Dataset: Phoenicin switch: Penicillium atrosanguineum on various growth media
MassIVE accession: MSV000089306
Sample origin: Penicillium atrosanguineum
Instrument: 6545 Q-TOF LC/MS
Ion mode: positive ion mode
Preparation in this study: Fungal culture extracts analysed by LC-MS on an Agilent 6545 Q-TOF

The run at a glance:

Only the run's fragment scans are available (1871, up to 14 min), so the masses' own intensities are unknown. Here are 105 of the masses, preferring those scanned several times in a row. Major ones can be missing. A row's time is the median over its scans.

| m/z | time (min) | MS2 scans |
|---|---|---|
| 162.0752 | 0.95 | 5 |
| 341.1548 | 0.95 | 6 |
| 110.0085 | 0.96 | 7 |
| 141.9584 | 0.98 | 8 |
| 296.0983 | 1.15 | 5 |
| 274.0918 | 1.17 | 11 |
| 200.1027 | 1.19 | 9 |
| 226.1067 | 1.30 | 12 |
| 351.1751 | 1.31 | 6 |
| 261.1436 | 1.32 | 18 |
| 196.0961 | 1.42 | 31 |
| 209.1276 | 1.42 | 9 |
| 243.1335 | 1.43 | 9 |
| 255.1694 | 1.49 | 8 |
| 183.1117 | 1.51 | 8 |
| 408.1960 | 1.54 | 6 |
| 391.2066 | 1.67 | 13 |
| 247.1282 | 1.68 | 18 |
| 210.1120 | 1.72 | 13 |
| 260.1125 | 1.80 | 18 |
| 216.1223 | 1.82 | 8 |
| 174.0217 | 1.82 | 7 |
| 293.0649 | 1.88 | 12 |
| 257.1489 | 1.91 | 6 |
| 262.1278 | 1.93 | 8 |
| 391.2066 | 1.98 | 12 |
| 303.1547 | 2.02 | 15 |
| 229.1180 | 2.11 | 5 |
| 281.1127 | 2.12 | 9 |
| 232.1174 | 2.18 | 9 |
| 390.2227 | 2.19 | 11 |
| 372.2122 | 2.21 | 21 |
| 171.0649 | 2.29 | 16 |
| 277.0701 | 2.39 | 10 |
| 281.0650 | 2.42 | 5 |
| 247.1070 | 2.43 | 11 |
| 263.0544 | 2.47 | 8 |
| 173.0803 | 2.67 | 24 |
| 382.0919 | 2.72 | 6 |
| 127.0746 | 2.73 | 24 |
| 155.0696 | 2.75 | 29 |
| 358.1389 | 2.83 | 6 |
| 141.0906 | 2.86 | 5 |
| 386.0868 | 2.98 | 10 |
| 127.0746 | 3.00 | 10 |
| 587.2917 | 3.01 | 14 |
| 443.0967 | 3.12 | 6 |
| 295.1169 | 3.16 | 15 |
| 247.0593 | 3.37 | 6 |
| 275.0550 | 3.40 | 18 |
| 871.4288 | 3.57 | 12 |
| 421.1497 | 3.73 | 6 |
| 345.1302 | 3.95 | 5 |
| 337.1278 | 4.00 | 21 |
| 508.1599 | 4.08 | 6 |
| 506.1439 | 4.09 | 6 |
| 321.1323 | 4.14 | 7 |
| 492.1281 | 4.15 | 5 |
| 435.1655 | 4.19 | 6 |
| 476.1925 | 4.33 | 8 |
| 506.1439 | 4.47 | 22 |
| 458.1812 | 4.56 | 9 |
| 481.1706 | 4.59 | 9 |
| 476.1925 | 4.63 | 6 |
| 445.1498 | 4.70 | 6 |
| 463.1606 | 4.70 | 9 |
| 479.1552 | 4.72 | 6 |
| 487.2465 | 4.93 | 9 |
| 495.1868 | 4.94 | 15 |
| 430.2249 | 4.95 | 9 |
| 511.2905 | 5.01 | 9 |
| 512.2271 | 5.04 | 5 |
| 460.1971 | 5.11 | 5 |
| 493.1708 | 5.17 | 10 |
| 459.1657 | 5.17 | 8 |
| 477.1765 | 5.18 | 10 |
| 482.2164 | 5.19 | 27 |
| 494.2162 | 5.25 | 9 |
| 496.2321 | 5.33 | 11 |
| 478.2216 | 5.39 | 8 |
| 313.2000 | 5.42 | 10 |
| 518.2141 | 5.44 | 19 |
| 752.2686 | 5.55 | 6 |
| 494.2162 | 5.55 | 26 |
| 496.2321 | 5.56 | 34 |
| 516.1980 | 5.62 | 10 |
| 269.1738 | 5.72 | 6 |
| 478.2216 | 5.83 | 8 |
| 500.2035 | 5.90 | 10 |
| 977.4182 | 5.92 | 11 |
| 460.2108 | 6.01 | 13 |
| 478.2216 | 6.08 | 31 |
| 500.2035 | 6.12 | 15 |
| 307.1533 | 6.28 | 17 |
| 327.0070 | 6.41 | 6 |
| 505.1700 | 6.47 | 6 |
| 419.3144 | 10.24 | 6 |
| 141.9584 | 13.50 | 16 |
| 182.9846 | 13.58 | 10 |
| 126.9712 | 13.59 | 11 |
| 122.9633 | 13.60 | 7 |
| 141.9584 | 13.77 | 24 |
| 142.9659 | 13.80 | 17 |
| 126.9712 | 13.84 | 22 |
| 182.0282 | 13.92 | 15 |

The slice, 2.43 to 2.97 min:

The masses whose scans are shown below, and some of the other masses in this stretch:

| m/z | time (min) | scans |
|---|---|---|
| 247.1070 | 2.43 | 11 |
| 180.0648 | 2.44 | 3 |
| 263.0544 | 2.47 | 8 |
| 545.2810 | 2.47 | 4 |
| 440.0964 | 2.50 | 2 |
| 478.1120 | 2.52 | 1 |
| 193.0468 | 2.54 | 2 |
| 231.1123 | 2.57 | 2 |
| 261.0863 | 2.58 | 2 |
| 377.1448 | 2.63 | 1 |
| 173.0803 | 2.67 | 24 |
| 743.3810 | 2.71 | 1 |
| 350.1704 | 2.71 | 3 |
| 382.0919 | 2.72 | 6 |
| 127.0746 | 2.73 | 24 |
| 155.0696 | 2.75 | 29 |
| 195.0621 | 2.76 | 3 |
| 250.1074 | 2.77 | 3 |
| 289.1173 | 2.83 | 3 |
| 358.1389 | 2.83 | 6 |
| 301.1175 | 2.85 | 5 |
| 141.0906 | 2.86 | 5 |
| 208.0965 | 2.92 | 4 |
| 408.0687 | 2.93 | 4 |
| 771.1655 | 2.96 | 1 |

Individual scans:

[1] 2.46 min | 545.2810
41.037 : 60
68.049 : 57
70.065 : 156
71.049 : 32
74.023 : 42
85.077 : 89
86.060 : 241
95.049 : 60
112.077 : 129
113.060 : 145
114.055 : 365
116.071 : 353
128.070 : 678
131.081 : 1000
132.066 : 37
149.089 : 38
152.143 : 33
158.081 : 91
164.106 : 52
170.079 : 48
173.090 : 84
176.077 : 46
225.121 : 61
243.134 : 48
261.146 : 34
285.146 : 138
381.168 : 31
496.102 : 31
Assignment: By mass alone: 158.081 C7H12NO3+, 116.071 C5H10NO2+, 114.055 C5H8NO2+, 86.060 C4H8NO+, 85.077 C4H9N2+, 70.065 C4H8N+, 68.049 C4H6N+, 41.037 C3H5+. Commonly read as 70.065 (proline immonium), though other structures fit.

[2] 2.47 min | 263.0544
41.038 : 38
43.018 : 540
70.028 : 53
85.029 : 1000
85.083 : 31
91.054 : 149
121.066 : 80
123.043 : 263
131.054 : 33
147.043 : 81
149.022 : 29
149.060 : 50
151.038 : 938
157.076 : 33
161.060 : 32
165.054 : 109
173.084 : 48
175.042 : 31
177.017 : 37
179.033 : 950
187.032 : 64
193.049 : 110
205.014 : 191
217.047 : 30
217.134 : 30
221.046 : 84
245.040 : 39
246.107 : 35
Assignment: Best ion formula, uncertain: C13H11O6+. (p = 0.88).
Peaks: 43.018 = C2H3O+ | 85.029 = C4H5O2+ | 91.054 = C7H7+ | 123.043 = C7H7O2+ | 147.043 = C9H7O2+ | 149.060 = C9H9O2+ | 151.038 = C8H7O3+ | 165.054 = C9H9O3+ loss of C4H2O3 | 179.033 = C9H7O4+ loss of C4H4O2 | 193.049 = C10H9O4+ loss of C3H2O2

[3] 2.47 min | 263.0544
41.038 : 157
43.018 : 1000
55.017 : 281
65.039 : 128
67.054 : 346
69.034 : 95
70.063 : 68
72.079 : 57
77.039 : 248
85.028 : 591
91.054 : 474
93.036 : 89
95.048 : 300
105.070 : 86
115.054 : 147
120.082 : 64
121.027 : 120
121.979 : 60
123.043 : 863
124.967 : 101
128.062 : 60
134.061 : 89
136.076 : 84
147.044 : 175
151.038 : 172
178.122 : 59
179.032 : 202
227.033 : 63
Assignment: Best ion formula, uncertain: C13H11O6+. (p = 0.71).
Peaks: 41.038 = C3H5+ | 43.018 = C2H3O+ | 55.017 = C3H3O+ | 65.039 = C5H5+ | 67.054 = C5H7+ | 69.034 = C4H5O+ | 77.039 = C6H5+ | 85.028 = C4H5O2+ | 91.054 = C7H7+ | 95.048 = C6H7O+ | 115.054 = C9H7+ | 121.027 = C7H5O2+ | 123.043 = C7H7O2+ | 147.044 = C9H7O2+ | 151.038 = C8H7O3+ | 179.032 = C9H7O4+ loss of C4H4O2 | 227.033 = C13H7O4+ loss of 2 H2O

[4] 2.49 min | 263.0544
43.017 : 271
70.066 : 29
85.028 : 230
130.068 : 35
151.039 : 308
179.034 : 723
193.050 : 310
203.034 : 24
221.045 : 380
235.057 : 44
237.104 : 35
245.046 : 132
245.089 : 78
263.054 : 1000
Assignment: Composition C13H11O6+; not identified further. (p = 0.95).
Peaks: 43.017 = C2H3O+ | 85.028 = C4H5O2+ | 151.039 = C8H7O3+ | 179.034 = C9H7O4+ loss of C4H4O2 | 193.050 = C10H9O4+ loss of C3H2O2 | 221.045 = C11H9O5+ loss of C2H2O | 263.054 = C13H11O6+ (precursor)

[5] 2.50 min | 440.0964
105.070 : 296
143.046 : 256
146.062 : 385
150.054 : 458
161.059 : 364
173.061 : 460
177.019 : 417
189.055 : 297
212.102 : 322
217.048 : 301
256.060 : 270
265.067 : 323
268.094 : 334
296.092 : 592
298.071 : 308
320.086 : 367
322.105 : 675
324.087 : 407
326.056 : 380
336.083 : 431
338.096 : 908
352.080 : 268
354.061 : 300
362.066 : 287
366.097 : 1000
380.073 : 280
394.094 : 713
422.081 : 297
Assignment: Best ion formula, uncertain: C22H18NO9+. (p = 0.57).
Peaks: 105.070 = C8H9+ | 150.054 = C8H8NO2+ | 161.059 = C10H9O2+ | 177.019 = C9H5O4+ | 189.055 = C11H9O3+ | 217.048 = C12H9O4+ | 256.060 = C14H10NO4+ | 296.092 = C17H14NO4+ | 298.071 = C16H12NO5+ | 322.105 = C19H16NO4+ | 324.087 = C18H14NO5+ | 352.080 = C19H14NO6+ loss of C3H4O3 | 354.061 = C18H12NO7+ loss of C4H6O2 | 362.066 = C20H12NO6+ loss of C2H6O3 | 366.097 = C20H16NO6+ loss of C2H2O3 | 380.073 = C20H14NO7+ loss of C2H4O2

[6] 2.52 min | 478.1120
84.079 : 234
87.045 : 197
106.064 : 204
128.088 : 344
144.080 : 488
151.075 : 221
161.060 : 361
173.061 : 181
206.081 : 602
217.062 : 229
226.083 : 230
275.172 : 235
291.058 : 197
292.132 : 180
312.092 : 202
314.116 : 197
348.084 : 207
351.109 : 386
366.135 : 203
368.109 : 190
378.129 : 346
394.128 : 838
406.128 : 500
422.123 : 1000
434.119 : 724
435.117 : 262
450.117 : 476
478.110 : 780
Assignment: Precursor loses CO to 450.117. By mass alone: 144.080 C10H10N+, 106.064 C7H8N+.

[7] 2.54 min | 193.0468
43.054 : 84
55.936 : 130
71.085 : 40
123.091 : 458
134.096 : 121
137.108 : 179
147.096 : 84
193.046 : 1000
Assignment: Composition C8H10NaO4+; not identified further. Another ion of the same compound would help confirm this.

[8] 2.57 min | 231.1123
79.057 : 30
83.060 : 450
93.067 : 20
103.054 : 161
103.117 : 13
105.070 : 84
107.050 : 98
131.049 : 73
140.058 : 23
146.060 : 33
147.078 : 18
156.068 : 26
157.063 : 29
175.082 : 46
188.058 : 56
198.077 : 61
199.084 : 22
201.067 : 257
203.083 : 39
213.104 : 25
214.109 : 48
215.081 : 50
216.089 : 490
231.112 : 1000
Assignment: Ion C13H15N2O2+, likely [M+H]+ of C13H14N2O2; structure open. (p = 0.94).
Peaks: 83.060 = C4H7N2+ | 103.054 = C8H7+ | 105.070 = C8H9+ | 107.050 = C7H7O+ | 131.049 = C9H7O+ | 146.060 = C9H8NO+ loss of C4H7NO | 188.058 = C10H8N2O2+• | 198.077 = C12H10N2O+• | 215.081 = C12H11N2O2+ loss of CH4 | 216.089 = C12H12N2O2+• | 231.112 = C13H15N2O2+ (precursor)

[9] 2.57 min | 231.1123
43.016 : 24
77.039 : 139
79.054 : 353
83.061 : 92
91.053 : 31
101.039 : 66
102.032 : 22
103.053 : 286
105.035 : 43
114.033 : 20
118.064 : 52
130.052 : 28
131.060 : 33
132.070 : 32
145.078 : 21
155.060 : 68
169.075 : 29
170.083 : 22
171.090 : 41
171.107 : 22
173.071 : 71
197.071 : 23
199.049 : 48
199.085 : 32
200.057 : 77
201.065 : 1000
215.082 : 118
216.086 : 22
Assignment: Ion C13H15N2O2+, likely [M+H]+ of C13H14N2O2; structure open. (p = 0.93).
Peaks: 77.039 = C6H5+ | 79.054 = C6H7+ | 83.061 = C4H7N2+ | 101.039 = C8H5+ | 103.053 = C8H7+ | 118.064 = C8H8N+ | 155.060 = C10H7N2+ loss of C3H8O2 | 173.071 = C10H9N2O+ loss of C3H6O | 201.065 = C11H9N2O2+ loss of C2H6 | 215.082 = C12H11N2O2+ loss of CH4

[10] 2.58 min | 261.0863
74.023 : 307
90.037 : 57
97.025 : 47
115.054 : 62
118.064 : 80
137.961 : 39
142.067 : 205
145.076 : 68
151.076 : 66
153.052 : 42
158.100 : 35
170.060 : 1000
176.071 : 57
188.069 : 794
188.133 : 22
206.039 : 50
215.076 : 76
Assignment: Tentatively O=C(O)C1Cc2c([nH]c3ccccc23)C(C(=O)O)N1 (C13H12N2O4, [M+H]+). (p = 0.55).
Peaks: 74.023 = C2H4NO2+ | 115.054 = C9H7+ | 145.076 = C9H9N2+ | 170.060 = C11H8NO+ loss of C2H5NO3 | 176.071 = C10H10NO2+ loss of C3H3NO2 | 188.069 = C11H10NO2+ loss of C2H3NO2
Chance of each structure for C13H12N2O4 [M+H]+: O=C(O)C1Cc2c([nH]c3ccccc23)C(C(=O)O)N1: 0.55 | other: 0.45

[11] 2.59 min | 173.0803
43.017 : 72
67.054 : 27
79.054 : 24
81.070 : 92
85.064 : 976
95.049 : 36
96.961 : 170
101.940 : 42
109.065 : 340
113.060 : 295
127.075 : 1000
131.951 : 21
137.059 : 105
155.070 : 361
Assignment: Ion C8H13O4+, likely [M+H]+ of C8H12O4; structure open. (p = 0.97).
Peaks: 43.017 = C2H3O+ | 81.070 = C6H9+ loss of C2H4O4 | 85.064 = C5H9O+ loss of C3H4O3 | 109.065 = C7H9O+ loss of CH2O2 + H2O | 113.060 = C6H9O2+ loss of C2H4O2 | 127.075 = C7H11O2+ loss of CH2O2 | 137.059 = C8H9O2+ loss of 2 H2O | 155.070 = C8H11O3+ loss of H2O

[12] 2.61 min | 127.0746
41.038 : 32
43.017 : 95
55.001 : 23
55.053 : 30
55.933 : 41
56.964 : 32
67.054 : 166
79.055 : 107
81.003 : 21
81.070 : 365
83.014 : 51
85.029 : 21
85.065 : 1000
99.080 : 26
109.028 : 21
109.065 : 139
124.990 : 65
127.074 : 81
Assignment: Composition C7H11O2+; not identified further. (p = 1.00).
Peaks: 43.017 = C2H3O+ loss of C5H8O | 67.054 = C5H7+ loss of C2H4O2 | 81.070 = C6H9+ loss of CH2O2 | 85.065 = C5H9O+ loss of C2H2O | 109.065 = C7H9O+ loss of H2O | 127.074 = C7H11O2+ (precursor)

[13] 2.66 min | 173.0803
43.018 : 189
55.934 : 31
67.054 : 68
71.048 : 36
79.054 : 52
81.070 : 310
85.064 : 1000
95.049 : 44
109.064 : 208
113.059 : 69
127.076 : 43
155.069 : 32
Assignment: Ion C8H13O4+, likely [M+H]+ of C8H12O4; structure open. (p = 0.98).
Peaks: 43.018 = C2H3O+ | 67.054 = C5H7+ | 79.054 = C6H7+ loss of C2H6O4 | 81.070 = C6H9+ loss of C2H4O4 | 85.064 = C5H9O+ loss of C3H4O3 | 95.049 = C6H7O+ loss of C2H6O3 | 109.064 = C7H9O+ loss of CH2O2 + H2O | 113.059 = C6H9O2+ loss of C2H4O2 | 127.076 = C7H11O2+ loss of CH2O2

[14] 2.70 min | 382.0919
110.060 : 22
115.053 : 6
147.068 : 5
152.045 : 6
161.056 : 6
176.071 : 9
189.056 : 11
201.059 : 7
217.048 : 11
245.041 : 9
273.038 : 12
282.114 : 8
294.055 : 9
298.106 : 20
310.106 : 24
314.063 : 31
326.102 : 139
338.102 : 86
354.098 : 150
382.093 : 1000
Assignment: Best ion formula, uncertain: C20H16NO7+. (p = 0.51).
Peaks: 110.060 = C6H8NO+ | 176.071 = C10H10NO2+ | 217.048 = C12H9O4+ | 273.038 = C14H9O6+ | 298.106 = C17H16NO4+ loss of C3O3 | 310.106 = C18H16NO4+ loss of C2O3 | 314.063 = C16H12NO6+ loss of C4H4O | 326.102 = C18H16NO5+ loss of C2O2 | 338.102 = C19H16NO5+ loss of CO2 | 354.098 = C19H16NO6+ loss of CO | 382.093 = C20H16NO7+ (precursor)

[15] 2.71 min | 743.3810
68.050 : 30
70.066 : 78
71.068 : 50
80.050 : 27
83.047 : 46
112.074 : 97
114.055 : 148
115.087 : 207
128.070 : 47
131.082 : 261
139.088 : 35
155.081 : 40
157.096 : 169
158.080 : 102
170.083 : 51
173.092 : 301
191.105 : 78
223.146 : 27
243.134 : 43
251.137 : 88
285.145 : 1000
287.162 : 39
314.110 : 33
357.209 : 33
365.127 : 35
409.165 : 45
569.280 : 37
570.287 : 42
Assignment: By mass alone: 115.087 C5H11N2O+, 114.055 C5H8NO2+, 70.066 C4H8N+.

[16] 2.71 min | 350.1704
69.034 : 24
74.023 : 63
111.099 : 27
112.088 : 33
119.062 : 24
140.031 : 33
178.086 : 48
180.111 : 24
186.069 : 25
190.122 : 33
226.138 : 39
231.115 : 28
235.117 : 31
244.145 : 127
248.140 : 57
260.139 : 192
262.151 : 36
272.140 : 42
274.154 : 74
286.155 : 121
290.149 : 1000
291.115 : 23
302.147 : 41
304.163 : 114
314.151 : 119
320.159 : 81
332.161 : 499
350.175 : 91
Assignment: Ion C17H24N3O5+, likely [M+H]+ of C17H23N3O5; structure open. (p = 0.91).
Peaks: 74.023 = C2H4NO2+ | 178.086 = C10H12NO2+ | 244.145 = C14H18N3O+ | 260.139 = C14H18N3O2+ loss of C3H6O3 | 272.140 = C15H18N3O2+ loss of C2H6O3 | 274.154 = C15H20N3O2+ loss of C2H4O3 | 286.155 = C16H20N3O2+ loss of CH2O2 + H2O | 290.149 = C15H20N3O3+ loss of C2H4O2 | 304.163 = C16H22N3O3+ loss of CH2O2 | 314.151 = C17H20N3O3+ loss of 2 H2O | 320.159 = C16H22N3O4+ loss of CH2O | 332.161 = C17H22N3O4+ loss of H2O

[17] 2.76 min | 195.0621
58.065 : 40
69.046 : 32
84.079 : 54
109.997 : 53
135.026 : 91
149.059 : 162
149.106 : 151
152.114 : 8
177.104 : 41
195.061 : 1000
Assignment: Composition C8H12NaO4+; not identified further. Another ion of the same compound would help confirm this.

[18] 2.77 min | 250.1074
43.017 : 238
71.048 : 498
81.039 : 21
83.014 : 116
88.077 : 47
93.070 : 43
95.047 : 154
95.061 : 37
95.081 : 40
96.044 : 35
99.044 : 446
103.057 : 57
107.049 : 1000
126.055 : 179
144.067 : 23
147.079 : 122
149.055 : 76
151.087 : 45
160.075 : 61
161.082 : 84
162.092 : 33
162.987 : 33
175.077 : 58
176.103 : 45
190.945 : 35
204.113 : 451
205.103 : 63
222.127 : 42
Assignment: Best ion formula, uncertain: C13H16NO4+. (p = 0.90).
Peaks: 43.017 = C2H3O+ | 93.070 = C7H9+ | 99.044 = C5H7O2+ | 107.049 = C7H7O+ | 126.055 = C6H8NO2+ | 160.075 = C10H10NO+ loss of C3H6O3

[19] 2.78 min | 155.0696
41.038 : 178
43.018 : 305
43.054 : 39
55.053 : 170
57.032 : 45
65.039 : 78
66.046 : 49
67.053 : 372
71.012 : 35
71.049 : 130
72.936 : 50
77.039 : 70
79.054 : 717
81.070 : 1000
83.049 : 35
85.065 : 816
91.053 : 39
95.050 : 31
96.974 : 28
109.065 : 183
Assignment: Composition C8H11O3+; not identified further. (p = 1.00).
Peaks: 41.038 = C3H5+ | 43.018 = C2H3O+ | 55.053 = C4H7+ | 65.039 = C5H5+ loss of C3H6O3 | 67.053 = C5H7+ loss of C3H4O3 | 71.049 = C4H7O+ loss of C4H4O2 | 77.039 = C6H5+ loss of C2H6O3 | 79.054 = C6H7+ loss of C2H4O3 | 81.070 = C6H9+ loss of C2H2O3 | 85.065 = C5H9O+ loss of C3H2O2 | 109.065 = C7H9O+ loss of CH2O2

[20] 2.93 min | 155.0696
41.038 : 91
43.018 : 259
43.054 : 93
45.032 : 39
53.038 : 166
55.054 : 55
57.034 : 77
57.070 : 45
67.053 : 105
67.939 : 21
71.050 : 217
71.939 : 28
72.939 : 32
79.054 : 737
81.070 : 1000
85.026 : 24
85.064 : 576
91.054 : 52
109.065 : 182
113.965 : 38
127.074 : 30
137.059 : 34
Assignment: Ion C8H11O3+, likely [M+H]+ of C8H10O3; structure open. (p = 0.72).
Peaks: 41.038 = C3H5+ | 43.018 = C2H3O+ | 43.054 = C3H7+ | 53.038 = C4H5+ | 55.054 = C4H7+ | 57.034 = C3H5O+ loss of C5H6O2 | 57.070 = C4H9+ loss of C4H2O3 | 67.053 = C5H7+ loss of C3H4O3 | 71.050 = C4H7O+ loss of C4H4O2 | 79.054 = C6H7+ loss of C2H4O3 | 81.070 = C6H9+ loss of C2H2O3 | 85.064 = C5H9O+ loss of C3H2O2 | 91.054 = C7H7+ loss of CH2O2 + H2O | 109.065 = C7H9O+ loss of CH2O2

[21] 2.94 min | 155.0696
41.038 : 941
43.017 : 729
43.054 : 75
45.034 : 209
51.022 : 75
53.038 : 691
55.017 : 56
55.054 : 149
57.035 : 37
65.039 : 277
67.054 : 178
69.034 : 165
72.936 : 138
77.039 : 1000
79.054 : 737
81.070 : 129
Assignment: Ion C8H11O3+, likely [M+H]+ of C8H10O3; structure open. (p = 0.89).
Peaks: 41.038 = C3H5+ | 43.017 = C2H3O+ | 43.054 = C3H7+ | 45.034 = C2H5O+ | 51.022 = C4H3+ | 53.038 = C4H5+ | 55.017 = C3H3O+ | 55.054 = C4H7+ | 65.039 = C5H5+ loss of C3H6O3 | 67.054 = C5H7+ loss of C3H4O3 | 69.034 = C4H5O+ loss of C4H6O2 | 77.039 = C6H5+ loss of C2H6O3 | 79.054 = C6H7+ loss of C2H4O3 | 81.070 = C6H9+ loss of C2H2O3

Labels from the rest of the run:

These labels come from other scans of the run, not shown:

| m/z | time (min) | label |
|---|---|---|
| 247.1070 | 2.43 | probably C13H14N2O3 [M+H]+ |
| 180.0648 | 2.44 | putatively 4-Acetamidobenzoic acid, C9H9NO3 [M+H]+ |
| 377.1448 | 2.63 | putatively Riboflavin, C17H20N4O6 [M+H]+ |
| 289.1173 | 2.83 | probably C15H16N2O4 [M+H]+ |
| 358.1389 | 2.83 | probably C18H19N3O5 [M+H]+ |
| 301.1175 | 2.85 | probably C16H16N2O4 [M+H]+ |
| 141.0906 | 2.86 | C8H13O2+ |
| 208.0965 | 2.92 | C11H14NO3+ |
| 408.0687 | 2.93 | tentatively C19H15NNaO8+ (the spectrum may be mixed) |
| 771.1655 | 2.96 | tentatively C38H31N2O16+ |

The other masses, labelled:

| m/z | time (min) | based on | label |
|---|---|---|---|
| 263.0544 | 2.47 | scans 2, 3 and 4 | tentatively C13H11O6+ |
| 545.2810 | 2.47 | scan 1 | unknown |
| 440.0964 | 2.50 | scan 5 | tentatively C22H18NO9+ |
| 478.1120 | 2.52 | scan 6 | unknown |
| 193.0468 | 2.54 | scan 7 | probably C8H10NaO4+ |
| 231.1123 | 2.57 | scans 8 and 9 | probably C13H14N2O2 [M+H]+ |
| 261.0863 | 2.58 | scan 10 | tentatively O=C(O)C1Cc2c([nH]c3ccccc23)C(C(=O)O)N1, C13H12N2O4 [M+H]+ |
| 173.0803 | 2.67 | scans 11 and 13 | probably C8H12O4 [M+H]+ |
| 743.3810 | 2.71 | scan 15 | unknown |
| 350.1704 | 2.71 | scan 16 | probably C17H23N3O5 [M+H]+ |
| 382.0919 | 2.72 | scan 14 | tentatively C20H16NO7+ |
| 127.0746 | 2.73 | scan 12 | C7H11O2+ |
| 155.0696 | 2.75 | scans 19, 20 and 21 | probably C8H10O3 [M+H]+ |
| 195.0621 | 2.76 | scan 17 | probably C8H12NaO4+ |
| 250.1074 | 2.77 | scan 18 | tentatively C13H16NO4+ |